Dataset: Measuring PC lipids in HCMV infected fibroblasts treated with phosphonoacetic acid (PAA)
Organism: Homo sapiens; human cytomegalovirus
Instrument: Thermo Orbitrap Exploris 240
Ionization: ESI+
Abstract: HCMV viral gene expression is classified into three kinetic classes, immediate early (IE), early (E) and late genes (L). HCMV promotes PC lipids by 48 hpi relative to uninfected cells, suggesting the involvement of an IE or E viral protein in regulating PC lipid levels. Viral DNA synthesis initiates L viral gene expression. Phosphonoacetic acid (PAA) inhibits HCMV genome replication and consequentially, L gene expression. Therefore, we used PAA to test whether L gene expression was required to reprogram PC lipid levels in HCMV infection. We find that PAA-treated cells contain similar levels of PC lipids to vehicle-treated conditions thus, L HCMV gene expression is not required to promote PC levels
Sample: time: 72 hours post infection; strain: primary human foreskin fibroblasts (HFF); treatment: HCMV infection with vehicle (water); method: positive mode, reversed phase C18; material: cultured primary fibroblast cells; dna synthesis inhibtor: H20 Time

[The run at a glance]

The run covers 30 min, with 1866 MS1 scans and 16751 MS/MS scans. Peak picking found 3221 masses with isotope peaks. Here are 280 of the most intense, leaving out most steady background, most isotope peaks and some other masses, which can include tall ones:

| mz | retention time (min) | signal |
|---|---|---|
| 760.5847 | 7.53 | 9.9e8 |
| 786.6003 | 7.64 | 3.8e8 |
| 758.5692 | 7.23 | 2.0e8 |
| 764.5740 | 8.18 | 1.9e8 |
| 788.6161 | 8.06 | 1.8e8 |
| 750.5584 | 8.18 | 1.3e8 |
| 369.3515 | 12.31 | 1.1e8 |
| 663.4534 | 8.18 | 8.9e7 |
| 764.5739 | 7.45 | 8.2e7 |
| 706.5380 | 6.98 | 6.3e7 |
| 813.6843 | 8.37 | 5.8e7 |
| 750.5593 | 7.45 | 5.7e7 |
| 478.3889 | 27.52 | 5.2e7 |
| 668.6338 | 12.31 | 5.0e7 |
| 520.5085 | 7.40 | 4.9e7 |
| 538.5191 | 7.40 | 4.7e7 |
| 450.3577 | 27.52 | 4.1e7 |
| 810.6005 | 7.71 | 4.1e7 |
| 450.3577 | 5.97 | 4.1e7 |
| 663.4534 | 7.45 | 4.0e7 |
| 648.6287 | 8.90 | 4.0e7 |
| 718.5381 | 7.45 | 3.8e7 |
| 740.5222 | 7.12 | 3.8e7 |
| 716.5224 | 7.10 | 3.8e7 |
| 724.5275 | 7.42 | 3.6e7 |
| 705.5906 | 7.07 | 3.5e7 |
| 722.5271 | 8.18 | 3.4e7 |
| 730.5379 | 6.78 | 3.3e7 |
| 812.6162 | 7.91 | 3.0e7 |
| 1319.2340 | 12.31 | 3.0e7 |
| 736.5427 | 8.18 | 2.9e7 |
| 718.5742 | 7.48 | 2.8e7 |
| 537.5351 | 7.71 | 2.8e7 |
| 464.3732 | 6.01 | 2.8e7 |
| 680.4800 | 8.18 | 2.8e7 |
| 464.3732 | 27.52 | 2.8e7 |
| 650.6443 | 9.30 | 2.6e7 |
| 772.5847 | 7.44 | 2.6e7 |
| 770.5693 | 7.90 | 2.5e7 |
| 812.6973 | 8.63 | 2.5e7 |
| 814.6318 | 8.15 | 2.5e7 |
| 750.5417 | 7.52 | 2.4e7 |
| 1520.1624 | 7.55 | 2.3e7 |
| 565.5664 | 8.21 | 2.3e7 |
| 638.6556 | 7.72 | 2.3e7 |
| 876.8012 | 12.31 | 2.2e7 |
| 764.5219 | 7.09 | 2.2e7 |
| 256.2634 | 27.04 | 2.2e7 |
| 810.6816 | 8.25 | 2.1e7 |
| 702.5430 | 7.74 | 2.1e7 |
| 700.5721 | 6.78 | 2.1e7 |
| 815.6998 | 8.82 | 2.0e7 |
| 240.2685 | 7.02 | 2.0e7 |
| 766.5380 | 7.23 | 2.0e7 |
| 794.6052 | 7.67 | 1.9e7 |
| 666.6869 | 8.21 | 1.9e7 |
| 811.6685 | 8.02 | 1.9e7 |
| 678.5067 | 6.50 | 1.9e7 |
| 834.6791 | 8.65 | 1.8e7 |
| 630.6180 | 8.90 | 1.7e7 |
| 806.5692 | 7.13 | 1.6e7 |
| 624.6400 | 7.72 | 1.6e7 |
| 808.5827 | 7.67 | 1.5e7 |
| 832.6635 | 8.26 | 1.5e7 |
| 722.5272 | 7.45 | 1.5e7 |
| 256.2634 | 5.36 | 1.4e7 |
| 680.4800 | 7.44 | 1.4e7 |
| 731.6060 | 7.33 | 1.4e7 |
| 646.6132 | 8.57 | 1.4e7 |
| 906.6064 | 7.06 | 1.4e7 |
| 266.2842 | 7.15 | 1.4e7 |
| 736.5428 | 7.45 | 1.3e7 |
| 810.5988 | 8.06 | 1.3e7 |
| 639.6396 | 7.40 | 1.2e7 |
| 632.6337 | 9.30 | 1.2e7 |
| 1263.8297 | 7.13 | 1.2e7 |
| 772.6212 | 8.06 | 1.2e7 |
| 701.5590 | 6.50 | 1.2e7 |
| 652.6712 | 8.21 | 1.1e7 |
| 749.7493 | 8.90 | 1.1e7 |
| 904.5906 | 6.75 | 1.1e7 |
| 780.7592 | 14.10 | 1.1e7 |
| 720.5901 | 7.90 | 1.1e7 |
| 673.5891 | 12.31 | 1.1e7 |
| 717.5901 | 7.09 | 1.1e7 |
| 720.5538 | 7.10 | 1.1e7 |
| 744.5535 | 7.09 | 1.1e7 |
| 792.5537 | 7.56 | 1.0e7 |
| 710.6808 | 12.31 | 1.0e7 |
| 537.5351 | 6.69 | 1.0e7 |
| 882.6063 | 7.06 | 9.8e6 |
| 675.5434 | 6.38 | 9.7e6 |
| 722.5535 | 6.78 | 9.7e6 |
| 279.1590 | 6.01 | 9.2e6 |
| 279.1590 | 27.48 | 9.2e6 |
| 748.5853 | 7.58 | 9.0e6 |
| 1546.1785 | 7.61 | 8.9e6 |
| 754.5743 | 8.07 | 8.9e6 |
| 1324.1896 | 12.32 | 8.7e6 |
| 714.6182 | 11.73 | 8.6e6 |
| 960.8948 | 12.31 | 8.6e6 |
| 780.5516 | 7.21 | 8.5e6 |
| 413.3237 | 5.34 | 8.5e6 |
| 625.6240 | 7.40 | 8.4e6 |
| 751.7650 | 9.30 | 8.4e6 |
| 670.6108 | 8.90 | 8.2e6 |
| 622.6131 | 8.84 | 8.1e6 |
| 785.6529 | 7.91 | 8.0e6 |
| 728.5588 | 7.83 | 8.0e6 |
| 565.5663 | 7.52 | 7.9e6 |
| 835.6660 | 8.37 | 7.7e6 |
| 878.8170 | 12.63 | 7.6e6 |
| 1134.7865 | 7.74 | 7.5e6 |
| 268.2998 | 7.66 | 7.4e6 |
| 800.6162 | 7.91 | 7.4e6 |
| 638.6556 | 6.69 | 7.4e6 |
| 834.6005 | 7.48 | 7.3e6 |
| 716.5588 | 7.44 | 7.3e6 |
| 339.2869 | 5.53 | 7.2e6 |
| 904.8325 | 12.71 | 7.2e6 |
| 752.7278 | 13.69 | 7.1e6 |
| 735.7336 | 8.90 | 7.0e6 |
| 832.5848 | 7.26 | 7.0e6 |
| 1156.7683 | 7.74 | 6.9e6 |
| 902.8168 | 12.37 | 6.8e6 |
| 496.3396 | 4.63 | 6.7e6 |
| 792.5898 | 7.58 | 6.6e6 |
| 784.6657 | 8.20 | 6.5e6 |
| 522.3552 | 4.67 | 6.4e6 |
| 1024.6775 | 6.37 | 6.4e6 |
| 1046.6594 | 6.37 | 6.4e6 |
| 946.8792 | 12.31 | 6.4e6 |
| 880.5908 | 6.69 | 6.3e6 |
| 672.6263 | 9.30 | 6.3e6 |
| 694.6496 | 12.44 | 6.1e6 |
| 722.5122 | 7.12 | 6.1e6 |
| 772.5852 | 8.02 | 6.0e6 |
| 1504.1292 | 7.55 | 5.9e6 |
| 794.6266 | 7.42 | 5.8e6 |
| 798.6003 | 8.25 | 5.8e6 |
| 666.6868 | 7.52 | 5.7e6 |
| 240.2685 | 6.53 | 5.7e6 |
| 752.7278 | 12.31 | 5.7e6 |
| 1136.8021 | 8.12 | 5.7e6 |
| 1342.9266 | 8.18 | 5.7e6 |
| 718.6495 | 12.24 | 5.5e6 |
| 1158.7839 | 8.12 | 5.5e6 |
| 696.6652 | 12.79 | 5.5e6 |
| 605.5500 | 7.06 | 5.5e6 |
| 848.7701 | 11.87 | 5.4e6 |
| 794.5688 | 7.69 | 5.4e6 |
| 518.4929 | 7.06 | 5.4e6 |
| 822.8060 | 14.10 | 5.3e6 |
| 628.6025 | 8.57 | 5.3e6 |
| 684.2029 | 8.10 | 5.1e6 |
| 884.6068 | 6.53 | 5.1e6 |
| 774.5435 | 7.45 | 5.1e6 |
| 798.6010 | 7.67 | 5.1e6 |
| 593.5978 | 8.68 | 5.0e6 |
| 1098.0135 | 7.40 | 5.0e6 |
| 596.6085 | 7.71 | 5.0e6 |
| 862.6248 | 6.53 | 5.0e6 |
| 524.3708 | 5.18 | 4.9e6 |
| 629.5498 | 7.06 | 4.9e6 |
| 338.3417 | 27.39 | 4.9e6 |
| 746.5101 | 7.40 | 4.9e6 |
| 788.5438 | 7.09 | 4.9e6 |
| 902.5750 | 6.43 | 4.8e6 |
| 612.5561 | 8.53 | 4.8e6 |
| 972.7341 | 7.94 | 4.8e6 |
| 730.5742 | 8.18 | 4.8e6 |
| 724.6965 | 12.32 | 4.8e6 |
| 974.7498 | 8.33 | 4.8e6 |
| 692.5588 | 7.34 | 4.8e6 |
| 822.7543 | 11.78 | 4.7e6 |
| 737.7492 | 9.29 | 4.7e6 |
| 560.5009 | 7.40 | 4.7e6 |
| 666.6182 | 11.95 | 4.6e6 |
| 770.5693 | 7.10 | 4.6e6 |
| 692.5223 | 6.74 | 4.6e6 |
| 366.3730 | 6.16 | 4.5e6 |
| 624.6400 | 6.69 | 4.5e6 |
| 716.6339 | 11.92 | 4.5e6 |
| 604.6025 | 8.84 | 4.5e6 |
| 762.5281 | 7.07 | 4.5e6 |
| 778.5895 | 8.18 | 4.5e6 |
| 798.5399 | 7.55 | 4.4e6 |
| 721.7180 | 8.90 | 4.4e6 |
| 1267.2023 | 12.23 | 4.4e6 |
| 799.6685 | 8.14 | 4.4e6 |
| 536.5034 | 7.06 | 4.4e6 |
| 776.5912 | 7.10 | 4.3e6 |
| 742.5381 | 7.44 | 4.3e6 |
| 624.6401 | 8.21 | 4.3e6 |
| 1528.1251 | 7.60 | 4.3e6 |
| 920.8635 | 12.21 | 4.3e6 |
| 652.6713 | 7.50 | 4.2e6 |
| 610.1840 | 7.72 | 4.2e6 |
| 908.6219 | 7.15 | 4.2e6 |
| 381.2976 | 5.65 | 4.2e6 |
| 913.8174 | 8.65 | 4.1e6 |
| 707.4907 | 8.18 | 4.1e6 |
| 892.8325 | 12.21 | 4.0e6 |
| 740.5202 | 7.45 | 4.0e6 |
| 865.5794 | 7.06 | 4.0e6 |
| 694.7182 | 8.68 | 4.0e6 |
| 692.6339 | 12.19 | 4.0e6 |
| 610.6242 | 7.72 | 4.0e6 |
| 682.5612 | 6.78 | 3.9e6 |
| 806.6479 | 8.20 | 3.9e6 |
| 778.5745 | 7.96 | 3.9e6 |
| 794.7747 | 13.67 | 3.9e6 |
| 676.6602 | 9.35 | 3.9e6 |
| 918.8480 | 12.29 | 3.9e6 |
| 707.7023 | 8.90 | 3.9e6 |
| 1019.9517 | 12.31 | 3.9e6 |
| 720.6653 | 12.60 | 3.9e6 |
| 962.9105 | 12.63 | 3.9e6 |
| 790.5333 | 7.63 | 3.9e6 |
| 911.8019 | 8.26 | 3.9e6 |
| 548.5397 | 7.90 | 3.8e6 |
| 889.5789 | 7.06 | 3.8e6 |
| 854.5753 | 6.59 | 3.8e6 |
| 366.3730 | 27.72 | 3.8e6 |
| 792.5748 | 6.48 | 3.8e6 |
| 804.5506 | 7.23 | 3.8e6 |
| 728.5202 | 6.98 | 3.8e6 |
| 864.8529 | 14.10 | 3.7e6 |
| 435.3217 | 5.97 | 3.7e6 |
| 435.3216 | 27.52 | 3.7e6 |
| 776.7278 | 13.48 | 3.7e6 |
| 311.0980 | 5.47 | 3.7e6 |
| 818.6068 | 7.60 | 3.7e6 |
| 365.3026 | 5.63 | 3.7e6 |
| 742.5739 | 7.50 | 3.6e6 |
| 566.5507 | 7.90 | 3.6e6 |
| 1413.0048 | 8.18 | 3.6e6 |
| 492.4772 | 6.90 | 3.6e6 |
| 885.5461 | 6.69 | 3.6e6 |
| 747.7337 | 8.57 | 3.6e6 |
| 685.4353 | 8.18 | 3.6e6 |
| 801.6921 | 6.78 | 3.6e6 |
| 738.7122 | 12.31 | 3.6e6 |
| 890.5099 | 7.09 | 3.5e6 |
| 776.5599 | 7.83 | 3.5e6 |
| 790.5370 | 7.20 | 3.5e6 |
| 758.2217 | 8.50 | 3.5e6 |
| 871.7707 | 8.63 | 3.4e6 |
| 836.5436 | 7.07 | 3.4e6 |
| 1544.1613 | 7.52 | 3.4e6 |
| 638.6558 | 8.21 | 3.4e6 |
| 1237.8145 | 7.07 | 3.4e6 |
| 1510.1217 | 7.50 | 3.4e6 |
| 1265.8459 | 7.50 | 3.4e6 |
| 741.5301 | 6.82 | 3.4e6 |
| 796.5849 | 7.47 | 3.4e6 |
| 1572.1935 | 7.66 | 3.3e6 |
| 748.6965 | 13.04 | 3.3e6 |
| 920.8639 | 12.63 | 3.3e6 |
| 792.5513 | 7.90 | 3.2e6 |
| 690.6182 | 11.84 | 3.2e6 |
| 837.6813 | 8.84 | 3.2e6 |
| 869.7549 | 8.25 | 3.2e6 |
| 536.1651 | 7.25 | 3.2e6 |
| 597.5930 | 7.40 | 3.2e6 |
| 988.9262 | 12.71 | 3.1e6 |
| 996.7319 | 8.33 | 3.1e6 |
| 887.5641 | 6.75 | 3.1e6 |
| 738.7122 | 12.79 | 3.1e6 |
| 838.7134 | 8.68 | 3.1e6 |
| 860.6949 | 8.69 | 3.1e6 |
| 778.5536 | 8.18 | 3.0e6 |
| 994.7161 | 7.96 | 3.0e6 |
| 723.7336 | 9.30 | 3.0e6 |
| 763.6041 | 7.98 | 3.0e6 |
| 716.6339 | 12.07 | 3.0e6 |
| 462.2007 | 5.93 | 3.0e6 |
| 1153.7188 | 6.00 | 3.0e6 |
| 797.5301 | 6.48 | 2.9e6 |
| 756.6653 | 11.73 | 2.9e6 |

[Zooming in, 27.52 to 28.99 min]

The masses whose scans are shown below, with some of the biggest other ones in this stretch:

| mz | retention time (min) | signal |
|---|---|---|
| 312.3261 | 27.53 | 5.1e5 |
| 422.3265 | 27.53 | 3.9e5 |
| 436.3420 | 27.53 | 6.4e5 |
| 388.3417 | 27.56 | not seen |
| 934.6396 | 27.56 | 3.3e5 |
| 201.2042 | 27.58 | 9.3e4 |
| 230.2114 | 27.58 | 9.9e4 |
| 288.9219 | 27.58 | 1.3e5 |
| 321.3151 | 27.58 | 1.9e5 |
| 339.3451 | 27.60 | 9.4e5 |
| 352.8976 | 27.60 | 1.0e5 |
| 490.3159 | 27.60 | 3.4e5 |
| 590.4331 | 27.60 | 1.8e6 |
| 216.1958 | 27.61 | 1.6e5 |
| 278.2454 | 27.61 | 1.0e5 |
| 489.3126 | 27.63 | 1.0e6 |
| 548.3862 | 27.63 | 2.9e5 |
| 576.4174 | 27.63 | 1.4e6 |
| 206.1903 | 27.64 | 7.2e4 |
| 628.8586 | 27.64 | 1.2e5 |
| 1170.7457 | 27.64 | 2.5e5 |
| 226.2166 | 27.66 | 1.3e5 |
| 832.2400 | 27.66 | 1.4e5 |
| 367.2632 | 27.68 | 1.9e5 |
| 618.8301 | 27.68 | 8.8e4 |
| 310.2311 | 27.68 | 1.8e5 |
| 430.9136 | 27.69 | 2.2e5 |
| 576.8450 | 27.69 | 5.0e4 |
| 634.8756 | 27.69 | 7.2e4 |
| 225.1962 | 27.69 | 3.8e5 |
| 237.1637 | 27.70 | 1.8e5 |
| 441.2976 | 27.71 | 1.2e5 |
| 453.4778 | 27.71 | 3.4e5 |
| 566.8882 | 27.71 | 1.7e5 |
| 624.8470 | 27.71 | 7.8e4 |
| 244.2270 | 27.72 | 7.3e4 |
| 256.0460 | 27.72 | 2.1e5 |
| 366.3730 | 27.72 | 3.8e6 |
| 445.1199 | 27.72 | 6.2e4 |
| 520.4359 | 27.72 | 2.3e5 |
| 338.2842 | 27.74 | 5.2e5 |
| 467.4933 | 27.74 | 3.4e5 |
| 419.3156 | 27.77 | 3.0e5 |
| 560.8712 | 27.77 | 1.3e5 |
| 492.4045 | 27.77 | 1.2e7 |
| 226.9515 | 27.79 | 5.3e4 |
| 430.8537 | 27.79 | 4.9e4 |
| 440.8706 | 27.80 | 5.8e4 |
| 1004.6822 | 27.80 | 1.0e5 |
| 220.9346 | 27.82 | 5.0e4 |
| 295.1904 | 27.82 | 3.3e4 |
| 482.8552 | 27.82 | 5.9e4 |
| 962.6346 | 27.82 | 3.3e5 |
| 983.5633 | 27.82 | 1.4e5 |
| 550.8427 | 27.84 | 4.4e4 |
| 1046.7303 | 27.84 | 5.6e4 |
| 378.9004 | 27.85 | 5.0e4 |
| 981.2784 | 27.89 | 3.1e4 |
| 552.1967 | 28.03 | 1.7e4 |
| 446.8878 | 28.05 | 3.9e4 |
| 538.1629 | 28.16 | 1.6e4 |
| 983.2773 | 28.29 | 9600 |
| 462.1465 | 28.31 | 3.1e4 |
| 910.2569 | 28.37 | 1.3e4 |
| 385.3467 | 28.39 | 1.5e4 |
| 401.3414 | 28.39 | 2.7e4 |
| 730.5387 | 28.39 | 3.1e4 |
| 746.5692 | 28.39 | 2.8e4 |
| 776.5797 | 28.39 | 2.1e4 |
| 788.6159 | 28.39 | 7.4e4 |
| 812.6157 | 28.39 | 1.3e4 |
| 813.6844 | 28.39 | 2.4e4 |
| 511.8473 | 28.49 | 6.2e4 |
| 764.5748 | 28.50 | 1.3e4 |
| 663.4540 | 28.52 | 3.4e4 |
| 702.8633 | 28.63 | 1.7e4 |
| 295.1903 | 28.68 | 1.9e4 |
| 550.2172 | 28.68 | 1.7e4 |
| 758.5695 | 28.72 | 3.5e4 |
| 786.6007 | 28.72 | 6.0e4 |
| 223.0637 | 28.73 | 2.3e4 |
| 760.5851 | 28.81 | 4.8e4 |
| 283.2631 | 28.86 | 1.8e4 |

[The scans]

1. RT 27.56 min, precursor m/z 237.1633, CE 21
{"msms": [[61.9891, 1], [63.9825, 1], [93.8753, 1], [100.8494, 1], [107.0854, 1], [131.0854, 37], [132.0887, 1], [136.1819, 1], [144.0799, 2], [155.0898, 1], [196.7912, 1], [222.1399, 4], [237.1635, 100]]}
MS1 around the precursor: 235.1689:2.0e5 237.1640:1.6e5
Composition C18H21+; not identified further. This scan alone may not settle the call. (p = 0.91)

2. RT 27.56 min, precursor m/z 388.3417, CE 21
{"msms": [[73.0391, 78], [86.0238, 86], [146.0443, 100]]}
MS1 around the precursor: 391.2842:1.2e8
Ion formula probably C22H46NO4+. This ion alone may not settle the call.

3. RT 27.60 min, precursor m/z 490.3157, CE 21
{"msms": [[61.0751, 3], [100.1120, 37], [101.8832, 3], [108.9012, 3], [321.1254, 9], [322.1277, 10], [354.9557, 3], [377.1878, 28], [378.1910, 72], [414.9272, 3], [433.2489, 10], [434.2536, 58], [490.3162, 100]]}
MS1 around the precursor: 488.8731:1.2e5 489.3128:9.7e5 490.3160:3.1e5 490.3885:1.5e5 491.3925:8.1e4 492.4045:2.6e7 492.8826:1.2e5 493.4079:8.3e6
Composition C29H46O4P+; not identified further. The selected precursor is its M+1 isotope peak.

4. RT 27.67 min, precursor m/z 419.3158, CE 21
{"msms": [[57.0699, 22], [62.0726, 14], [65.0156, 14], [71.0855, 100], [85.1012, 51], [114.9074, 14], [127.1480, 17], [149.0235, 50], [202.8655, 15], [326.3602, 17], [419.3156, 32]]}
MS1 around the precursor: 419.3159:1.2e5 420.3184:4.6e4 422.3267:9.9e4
Fragment formulas: 149.0235 C8H5O3+, 85.1012 C6H13+, 71.0855 C5H11+, 57.0699 C4H9+. Likely formula C26H42O4 ([M+H]+, ion C26H43O4+). (p = 0.95) Class: Benzene and substituted derivatives.

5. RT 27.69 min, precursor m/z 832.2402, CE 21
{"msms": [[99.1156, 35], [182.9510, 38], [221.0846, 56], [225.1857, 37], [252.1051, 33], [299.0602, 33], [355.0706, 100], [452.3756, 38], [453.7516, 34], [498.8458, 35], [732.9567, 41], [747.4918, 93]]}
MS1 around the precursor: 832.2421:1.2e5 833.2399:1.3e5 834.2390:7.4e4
Reads as siloxane background ion. This scan alone may not settle the call. (p = 0.93)

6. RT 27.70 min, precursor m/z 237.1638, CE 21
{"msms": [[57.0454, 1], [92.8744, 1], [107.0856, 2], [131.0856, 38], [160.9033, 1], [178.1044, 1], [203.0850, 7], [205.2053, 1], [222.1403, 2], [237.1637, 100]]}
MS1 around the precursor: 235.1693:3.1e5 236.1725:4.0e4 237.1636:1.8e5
Fragment formulas: 131.0856 C10H11+, 107.0856 C8H11+. Ion formula probably C18H21+. (p = 0.78)

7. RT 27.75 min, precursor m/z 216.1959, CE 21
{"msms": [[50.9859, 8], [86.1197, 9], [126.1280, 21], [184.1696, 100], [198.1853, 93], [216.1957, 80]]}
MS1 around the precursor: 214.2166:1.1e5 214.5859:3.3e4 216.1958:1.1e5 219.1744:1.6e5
Fragment formulas: 198.1853 C12H24NO+, 184.1696 C11H22NO+, 126.1280 C8H16N+. Likely formula C12H25NO2 ([M+H]+, ion C12H26NO2+). (p = 0.91)

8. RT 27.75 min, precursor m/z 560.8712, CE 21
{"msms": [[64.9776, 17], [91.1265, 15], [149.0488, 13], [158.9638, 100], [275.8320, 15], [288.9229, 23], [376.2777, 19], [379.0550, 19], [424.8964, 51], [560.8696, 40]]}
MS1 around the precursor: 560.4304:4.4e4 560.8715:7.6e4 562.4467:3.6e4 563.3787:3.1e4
Reads as inorganic or metal-containing ion. (p = 0.80)

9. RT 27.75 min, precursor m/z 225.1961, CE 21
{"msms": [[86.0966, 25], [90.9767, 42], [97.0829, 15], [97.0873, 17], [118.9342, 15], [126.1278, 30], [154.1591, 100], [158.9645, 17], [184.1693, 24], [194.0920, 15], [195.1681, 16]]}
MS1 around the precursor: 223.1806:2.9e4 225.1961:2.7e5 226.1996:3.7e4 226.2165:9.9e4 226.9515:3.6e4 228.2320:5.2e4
Fragment formulas: 184.1693 C11H22NO+, 154.1591 C10H20N+, 126.1278 C8H16N+, 86.0966 C5H12N+. Ion formula probably C13H25N2O+. (p = 0.74)

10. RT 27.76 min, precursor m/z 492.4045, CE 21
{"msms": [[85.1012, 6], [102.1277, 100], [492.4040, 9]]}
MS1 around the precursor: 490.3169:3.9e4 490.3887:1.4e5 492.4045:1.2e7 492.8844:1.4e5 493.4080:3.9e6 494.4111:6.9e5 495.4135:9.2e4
Assigned product ions: 102.1277 C6H16N+, 85.1012 C6H13+. [M+H]+ of C30H53NO4; a weak lead is CCCCCCNC(=O)CCC(C)C1CCC2C3C(O)CC4CC(O)CCC4(C)C3CC(O)C12C or something close to it. (p = 0.62).
Possible structures for C30H53NO4 [M+H]+ (probability):
CCCCCCNC(=O)CCC(C)C1CCC2C3C(O)CC4CC(O)CCC4(C)C3CC(O)C12C, p=24%
CCCCCCNC(=O)CCC(C)C1CCC2C3C(O)C(O)C4CC(O)CCC4(C)C3CCC12C (in silico), p=4%
other, p=72%

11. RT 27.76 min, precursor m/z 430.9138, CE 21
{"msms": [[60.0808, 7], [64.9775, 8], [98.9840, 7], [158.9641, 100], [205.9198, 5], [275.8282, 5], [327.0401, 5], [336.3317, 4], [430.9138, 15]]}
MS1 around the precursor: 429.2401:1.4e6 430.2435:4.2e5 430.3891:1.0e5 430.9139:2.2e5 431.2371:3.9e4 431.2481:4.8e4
Reads as salt cluster ion. This scan alone may not settle the call. (p = 0.78) The spectrum may be mixed.

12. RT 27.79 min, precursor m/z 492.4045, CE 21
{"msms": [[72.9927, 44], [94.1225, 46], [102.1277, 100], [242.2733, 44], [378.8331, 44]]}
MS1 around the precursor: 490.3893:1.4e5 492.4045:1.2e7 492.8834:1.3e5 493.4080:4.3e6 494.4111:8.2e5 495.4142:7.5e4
[M+H]+ of C30H53NO4; a weak lead is CCCCCCNC(=O)CCC(C)C1CCC2C3C(O)CC4CC(O)CCC4(C)C3CC(O)C12C or something close to it. This scan alone may not settle the call. (p = 0.57).
Possible structures for C30H53NO4 [M+H]+ (probability):
CCCCCCNC(=O)CCC(C)C1CCC2C3C(O)CC4CC(O)CCC4(C)C3CC(O)C12C, p=30%
CCCCCCNC(=O)CCC(C)C1CCC2C3C(O)C(O)C4CC(O)CCC4(C)C3CCC12C (in silico), p=3%
other, p=67%

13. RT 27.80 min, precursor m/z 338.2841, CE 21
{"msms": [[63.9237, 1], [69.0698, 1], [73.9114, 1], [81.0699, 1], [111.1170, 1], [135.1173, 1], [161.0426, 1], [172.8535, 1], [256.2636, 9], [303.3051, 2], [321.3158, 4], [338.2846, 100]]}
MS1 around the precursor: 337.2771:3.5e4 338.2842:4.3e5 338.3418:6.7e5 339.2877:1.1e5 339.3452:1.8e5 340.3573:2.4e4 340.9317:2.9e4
No annotation. The spectrum may be mixed.

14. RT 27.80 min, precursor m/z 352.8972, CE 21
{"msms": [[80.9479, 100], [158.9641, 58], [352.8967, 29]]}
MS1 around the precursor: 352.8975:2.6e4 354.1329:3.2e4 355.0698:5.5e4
Probably not a sample metabolite as such: salt cluster ion, C4O4ClF6Na4+. (p = 0.96)

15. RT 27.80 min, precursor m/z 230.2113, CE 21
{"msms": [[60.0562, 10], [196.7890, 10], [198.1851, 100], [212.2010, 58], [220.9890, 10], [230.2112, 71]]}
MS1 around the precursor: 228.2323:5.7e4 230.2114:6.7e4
Peaks explained: 212.2010 C13H26NO+, 198.1851 C12H24NO+. Composition C13H28NO2+; not identified further. (p = 0.97)

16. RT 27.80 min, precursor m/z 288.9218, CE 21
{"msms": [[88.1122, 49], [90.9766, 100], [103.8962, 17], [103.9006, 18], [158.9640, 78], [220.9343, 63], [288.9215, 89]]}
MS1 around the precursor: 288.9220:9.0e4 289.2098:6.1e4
Reads as inorganic or metal-containing ion. (p = 0.80)

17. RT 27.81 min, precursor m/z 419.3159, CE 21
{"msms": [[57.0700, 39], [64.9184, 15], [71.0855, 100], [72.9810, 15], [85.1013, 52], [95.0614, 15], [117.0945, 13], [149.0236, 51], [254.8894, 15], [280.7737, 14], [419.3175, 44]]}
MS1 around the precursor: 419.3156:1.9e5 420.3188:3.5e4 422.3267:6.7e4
Peaks explained: 149.0236 C8H5O3+, 85.1013 C6H13+, 71.0855 C5H11+, 57.0700 C4H9+. Likely formula C26H42O4 ([M+H]+, ion C26H43O4+). (p = 0.94) Class: Benzene and substituted derivatives.

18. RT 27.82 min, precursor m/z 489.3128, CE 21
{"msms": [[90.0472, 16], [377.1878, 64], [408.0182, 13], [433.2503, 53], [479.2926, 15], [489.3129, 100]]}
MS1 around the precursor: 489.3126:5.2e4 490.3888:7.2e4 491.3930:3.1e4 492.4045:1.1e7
Likely formula C29H45O4P ([M+H]+, ion C29H46O4P+). This scan alone may not settle the call. (p = 0.85).
Possible structures for C29H45O4P [M+H]+ (probability):
bis(2,4-ditert-butylphenyl) methyl phosphate, COP(=O)(Oc1ccc(C(C)(C)C)cc1C(C)(C)C)Oc1ccc(C(C)(C)C)cc1C(C)(C)C, p=33%
other, p=67%

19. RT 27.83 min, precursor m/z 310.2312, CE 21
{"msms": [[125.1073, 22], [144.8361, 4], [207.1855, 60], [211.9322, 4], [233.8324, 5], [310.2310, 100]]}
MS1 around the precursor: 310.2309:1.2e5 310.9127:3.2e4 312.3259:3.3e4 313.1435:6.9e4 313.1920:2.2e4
[M+H]+ of C17H31N3S; best candidate, uncertain: N,N'-dicyclohexylthiomorpholine-4-carboximidamide, C1CCC(N=C(NC2CCCCC2)N2CCSCC2)CC1. This scan alone may not settle the call. (p = 0.52).
Possible structures for C17H31N3S [M+H]+ (probability):
N,N'-dicyclohexylthiomorpholine-4-carboximidamide, C1CCC(N=C(NC2CCCCC2)N2CCSCC2)CC1, p=52%
other, p=48%

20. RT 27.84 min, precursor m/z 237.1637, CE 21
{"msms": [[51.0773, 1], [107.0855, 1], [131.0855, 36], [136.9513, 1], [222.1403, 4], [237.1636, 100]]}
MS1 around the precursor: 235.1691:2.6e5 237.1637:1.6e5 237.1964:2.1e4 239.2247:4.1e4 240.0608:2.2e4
Composition C18H21+; not identified further. (p = 0.99)

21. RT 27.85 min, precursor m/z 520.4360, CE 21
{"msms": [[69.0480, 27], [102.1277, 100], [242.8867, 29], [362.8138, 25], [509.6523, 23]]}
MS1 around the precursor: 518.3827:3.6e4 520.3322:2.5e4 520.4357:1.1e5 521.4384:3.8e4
Ion formula probably C32H58NO4+.

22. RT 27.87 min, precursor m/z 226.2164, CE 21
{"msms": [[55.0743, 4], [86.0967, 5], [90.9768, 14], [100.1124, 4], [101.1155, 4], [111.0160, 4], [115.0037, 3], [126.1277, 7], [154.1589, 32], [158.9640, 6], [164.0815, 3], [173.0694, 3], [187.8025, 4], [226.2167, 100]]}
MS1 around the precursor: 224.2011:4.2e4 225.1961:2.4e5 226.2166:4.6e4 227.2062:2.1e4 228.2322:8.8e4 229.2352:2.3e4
Composition C14H28NO+; not identified further. This scan alone may not settle the call. (p = 0.97)

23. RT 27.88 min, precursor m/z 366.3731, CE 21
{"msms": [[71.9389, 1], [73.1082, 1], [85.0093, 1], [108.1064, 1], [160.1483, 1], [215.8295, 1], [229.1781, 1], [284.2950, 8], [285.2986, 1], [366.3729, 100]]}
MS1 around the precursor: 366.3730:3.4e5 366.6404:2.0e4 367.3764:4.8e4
Composition C24H48NO+; not identified further. This scan alone may not settle the call. (p = 0.92).
Possible structures for C24H47NO [M+H]+ (probability):
N-cyclohexyloctadecanamide, CCCCCCCCCCCCCCCCCC(=O)NC1CCCCC1, p=11%
other, p=89%

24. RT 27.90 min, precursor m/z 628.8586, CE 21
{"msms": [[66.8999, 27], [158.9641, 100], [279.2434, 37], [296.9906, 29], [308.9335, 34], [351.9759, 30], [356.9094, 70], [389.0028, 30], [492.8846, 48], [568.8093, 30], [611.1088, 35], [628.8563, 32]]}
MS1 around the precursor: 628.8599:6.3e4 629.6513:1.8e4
Reads as inorganic or metal-containing ion. (p = 0.65)

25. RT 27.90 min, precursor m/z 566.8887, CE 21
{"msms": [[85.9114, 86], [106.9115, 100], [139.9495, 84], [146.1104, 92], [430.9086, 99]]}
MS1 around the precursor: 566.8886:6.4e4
Reads as salt cluster ion. (p = 0.65)

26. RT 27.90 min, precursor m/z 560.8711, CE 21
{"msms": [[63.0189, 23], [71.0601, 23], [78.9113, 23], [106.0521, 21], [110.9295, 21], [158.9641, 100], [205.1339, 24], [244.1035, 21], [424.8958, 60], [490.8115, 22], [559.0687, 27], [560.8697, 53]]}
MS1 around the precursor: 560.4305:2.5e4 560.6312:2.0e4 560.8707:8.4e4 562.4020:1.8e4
Reads as inorganic or metal-containing ion. This scan alone may not settle the call. (p = 0.78)

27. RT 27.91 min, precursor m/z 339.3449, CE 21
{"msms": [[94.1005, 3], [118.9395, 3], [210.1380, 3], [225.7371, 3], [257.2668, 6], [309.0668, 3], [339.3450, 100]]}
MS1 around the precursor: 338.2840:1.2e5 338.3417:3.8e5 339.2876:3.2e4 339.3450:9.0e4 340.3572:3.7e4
Composition C22H44NO+; not identified further. The selected precursor is its M+1 isotope peak.

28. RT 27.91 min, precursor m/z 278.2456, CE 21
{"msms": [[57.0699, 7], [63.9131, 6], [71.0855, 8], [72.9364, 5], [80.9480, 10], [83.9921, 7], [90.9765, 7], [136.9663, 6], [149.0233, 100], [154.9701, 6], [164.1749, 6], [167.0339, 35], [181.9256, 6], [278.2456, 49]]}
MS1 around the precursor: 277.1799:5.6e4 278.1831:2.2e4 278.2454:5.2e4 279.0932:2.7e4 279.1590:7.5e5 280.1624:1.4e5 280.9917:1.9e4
Ion formula probably C16H33NNaO+. This ion alone may not settle the call.

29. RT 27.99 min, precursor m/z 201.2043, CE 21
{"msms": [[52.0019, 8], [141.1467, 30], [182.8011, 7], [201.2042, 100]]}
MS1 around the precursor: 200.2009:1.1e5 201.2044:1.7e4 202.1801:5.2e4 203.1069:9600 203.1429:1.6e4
Composition C12H26NO+; not identified further. The selected precursor is its M+1 isotope peak.

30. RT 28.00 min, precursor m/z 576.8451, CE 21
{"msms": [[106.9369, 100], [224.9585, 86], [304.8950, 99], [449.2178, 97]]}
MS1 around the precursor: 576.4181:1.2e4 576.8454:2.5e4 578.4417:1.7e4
Reads as inorganic or metal-containing ion. (p = 0.65)

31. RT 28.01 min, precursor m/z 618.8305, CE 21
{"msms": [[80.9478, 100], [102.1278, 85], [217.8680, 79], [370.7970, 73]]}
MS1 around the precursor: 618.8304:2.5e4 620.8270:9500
Reads as inorganic or metal-containing ion. (p = 0.65)

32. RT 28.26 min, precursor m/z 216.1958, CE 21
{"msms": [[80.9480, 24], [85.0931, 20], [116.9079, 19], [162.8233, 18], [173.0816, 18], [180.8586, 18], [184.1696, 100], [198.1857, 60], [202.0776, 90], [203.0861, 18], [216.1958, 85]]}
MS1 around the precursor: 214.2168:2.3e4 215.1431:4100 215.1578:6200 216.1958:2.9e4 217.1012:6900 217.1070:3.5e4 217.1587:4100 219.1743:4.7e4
Assigned product ions: 198.1857 C12H24NO+, 184.1696 C11H22NO+. Composition C12H26NO2+; not identified further.

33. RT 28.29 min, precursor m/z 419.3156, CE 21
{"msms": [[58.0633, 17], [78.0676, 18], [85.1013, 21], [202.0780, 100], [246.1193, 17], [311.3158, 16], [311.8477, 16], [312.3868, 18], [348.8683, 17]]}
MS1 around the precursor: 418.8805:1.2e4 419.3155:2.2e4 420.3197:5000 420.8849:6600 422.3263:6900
Likely formula C26H42O4 ([M+H]+, ion C26H43O4+).

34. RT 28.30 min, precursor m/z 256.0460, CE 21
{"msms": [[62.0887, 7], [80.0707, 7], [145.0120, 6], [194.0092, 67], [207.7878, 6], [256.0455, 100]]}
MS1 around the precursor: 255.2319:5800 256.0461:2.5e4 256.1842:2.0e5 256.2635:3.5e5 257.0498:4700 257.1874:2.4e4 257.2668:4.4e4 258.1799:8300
Candidate ion formulas, none certain: C7H11FNO8+, score 0.97. The first would be C7H10FNO8 as [M+H]+. The spectrum may be mixed.

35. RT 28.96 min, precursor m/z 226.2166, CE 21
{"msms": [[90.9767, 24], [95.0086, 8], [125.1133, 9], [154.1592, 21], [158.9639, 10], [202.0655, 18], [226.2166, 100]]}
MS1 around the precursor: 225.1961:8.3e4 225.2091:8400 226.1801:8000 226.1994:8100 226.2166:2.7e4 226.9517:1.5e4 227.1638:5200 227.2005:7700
Ion formula probably C14H28NO+. This scan alone may not settle the call.

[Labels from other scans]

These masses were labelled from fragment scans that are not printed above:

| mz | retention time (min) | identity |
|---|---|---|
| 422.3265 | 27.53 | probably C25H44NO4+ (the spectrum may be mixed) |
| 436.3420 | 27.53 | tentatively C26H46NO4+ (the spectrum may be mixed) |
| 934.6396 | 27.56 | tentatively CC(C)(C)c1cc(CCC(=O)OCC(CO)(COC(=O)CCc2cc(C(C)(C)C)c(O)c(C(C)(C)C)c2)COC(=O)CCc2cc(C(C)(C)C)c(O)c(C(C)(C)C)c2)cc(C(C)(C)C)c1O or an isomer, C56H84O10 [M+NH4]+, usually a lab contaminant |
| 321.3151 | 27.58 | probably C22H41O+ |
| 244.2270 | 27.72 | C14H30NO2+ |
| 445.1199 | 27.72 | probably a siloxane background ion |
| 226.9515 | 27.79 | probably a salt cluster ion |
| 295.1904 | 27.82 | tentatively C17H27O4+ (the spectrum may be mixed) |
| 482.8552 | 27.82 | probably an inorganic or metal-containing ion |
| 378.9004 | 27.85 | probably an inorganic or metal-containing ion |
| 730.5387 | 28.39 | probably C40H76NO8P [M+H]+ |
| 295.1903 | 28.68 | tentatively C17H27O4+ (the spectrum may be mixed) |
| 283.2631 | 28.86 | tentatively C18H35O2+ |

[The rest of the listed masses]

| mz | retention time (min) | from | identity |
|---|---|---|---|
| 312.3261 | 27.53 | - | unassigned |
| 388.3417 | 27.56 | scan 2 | tentatively C22H46NO4+ (not in the survey scan, so doubtful) |
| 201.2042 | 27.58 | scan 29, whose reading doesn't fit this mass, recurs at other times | unassigned (perhaps background, or a peak's tail) |
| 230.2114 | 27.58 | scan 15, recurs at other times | C13H28NO2+ (perhaps background, or a peak's tail) |
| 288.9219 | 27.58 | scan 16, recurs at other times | probably an inorganic or metal-containing ion (perhaps background, or a peak's tail) |
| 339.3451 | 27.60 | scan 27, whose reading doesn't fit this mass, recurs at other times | unassigned (perhaps background, or a peak's tail) |
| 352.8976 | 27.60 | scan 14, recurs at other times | probably a salt cluster ion (perhaps background, or a peak's tail) |
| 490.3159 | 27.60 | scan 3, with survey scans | probably an isotope peak of 489.3126 |
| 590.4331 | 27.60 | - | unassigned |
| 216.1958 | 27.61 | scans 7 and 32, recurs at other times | probably C12H25NO2 [M+H]+ (perhaps background, or a peak's tail) |
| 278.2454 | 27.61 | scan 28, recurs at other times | tentatively C16H33NNaO+ (perhaps background, or a peak's tail) |
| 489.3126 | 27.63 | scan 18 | probably C29H45O4P [M+H]+ |
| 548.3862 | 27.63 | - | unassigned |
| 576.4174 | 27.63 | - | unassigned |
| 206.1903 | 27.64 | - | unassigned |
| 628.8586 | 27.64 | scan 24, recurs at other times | probably an inorganic or metal-containing ion (perhaps background, or a peak's tail) |
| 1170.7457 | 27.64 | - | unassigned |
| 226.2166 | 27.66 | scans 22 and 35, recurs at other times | probably C14H28NO+ (perhaps background, or a peak's tail) |
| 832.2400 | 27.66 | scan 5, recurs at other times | probably a siloxane background ion (perhaps background, or a peak's tail) |
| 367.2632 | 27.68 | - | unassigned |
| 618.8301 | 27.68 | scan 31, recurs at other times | probably an inorganic or metal-containing ion (perhaps background, or a peak's tail) |
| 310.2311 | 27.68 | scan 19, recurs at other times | tentatively N,N'-dicyclohexylthiomorpholine-4-carboximidamide, C17H31N3S [M+H]+ (perhaps background, or a peak's tail) |
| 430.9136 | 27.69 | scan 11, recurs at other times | probably a salt cluster ion (perhaps background, or a peak's tail) |
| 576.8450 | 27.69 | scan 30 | probably an inorganic or metal-containing ion |
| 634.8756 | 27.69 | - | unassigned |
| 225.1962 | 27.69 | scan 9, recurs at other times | tentatively C13H25N2O+ (perhaps background, or a peak's tail) |
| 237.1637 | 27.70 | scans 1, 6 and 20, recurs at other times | probably C18H21+ (perhaps background, or a peak's tail) |
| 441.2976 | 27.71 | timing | probably [M+Na]+ of the molecule that gives 419.3156 (C26H42O4) |
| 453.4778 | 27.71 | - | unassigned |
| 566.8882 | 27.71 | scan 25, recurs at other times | probably a salt cluster ion (perhaps background, or a peak's tail) |
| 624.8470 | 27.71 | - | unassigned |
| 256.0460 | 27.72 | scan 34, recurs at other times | unassigned (perhaps background, or a peak's tail) |
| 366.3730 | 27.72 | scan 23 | probably C24H48NO+ |
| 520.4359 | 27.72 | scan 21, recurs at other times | tentatively C32H58NO4+ (perhaps background, or a peak's tail) |
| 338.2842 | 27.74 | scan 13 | unassigned |
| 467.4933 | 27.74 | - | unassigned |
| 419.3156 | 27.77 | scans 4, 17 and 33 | probably C26H42O4 [M+H]+ |
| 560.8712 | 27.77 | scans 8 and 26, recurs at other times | probably an inorganic or metal-containing ion (perhaps background, or a peak's tail) |
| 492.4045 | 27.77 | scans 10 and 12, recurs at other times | tentatively CCCCCCNC(=O)CCC(C)C1CCC2C3C(O)CC4CC(O)CCC4(C)C3CC(O)C12C or an isomer, C30H53NO4 [M+H]+ (perhaps background, or a peak's tail) |
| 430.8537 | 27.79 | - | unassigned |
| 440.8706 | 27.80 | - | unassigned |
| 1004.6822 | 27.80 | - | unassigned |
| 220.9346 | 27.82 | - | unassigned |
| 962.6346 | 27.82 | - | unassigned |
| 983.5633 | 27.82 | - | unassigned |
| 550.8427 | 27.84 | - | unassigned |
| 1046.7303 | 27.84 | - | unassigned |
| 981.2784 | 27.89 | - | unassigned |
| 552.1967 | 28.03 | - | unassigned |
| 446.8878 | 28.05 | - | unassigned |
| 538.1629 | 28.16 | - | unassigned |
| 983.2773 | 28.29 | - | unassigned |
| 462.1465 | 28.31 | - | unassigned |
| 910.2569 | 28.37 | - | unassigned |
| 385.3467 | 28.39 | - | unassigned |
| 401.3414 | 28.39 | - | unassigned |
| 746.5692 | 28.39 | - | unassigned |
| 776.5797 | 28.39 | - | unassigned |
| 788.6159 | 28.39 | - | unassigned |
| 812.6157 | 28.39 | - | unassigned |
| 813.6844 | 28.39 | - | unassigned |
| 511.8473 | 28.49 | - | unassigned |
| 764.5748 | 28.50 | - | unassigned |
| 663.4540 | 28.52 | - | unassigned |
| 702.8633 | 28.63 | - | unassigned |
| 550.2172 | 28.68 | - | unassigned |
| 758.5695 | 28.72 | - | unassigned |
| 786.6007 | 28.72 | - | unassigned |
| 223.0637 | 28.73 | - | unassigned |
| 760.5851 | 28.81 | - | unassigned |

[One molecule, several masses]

- At 27.77 min, 2 masses probably come from one molecule, C26H42O4: 419.3156 [M+H]+ and 441.2976 [M+Na]+.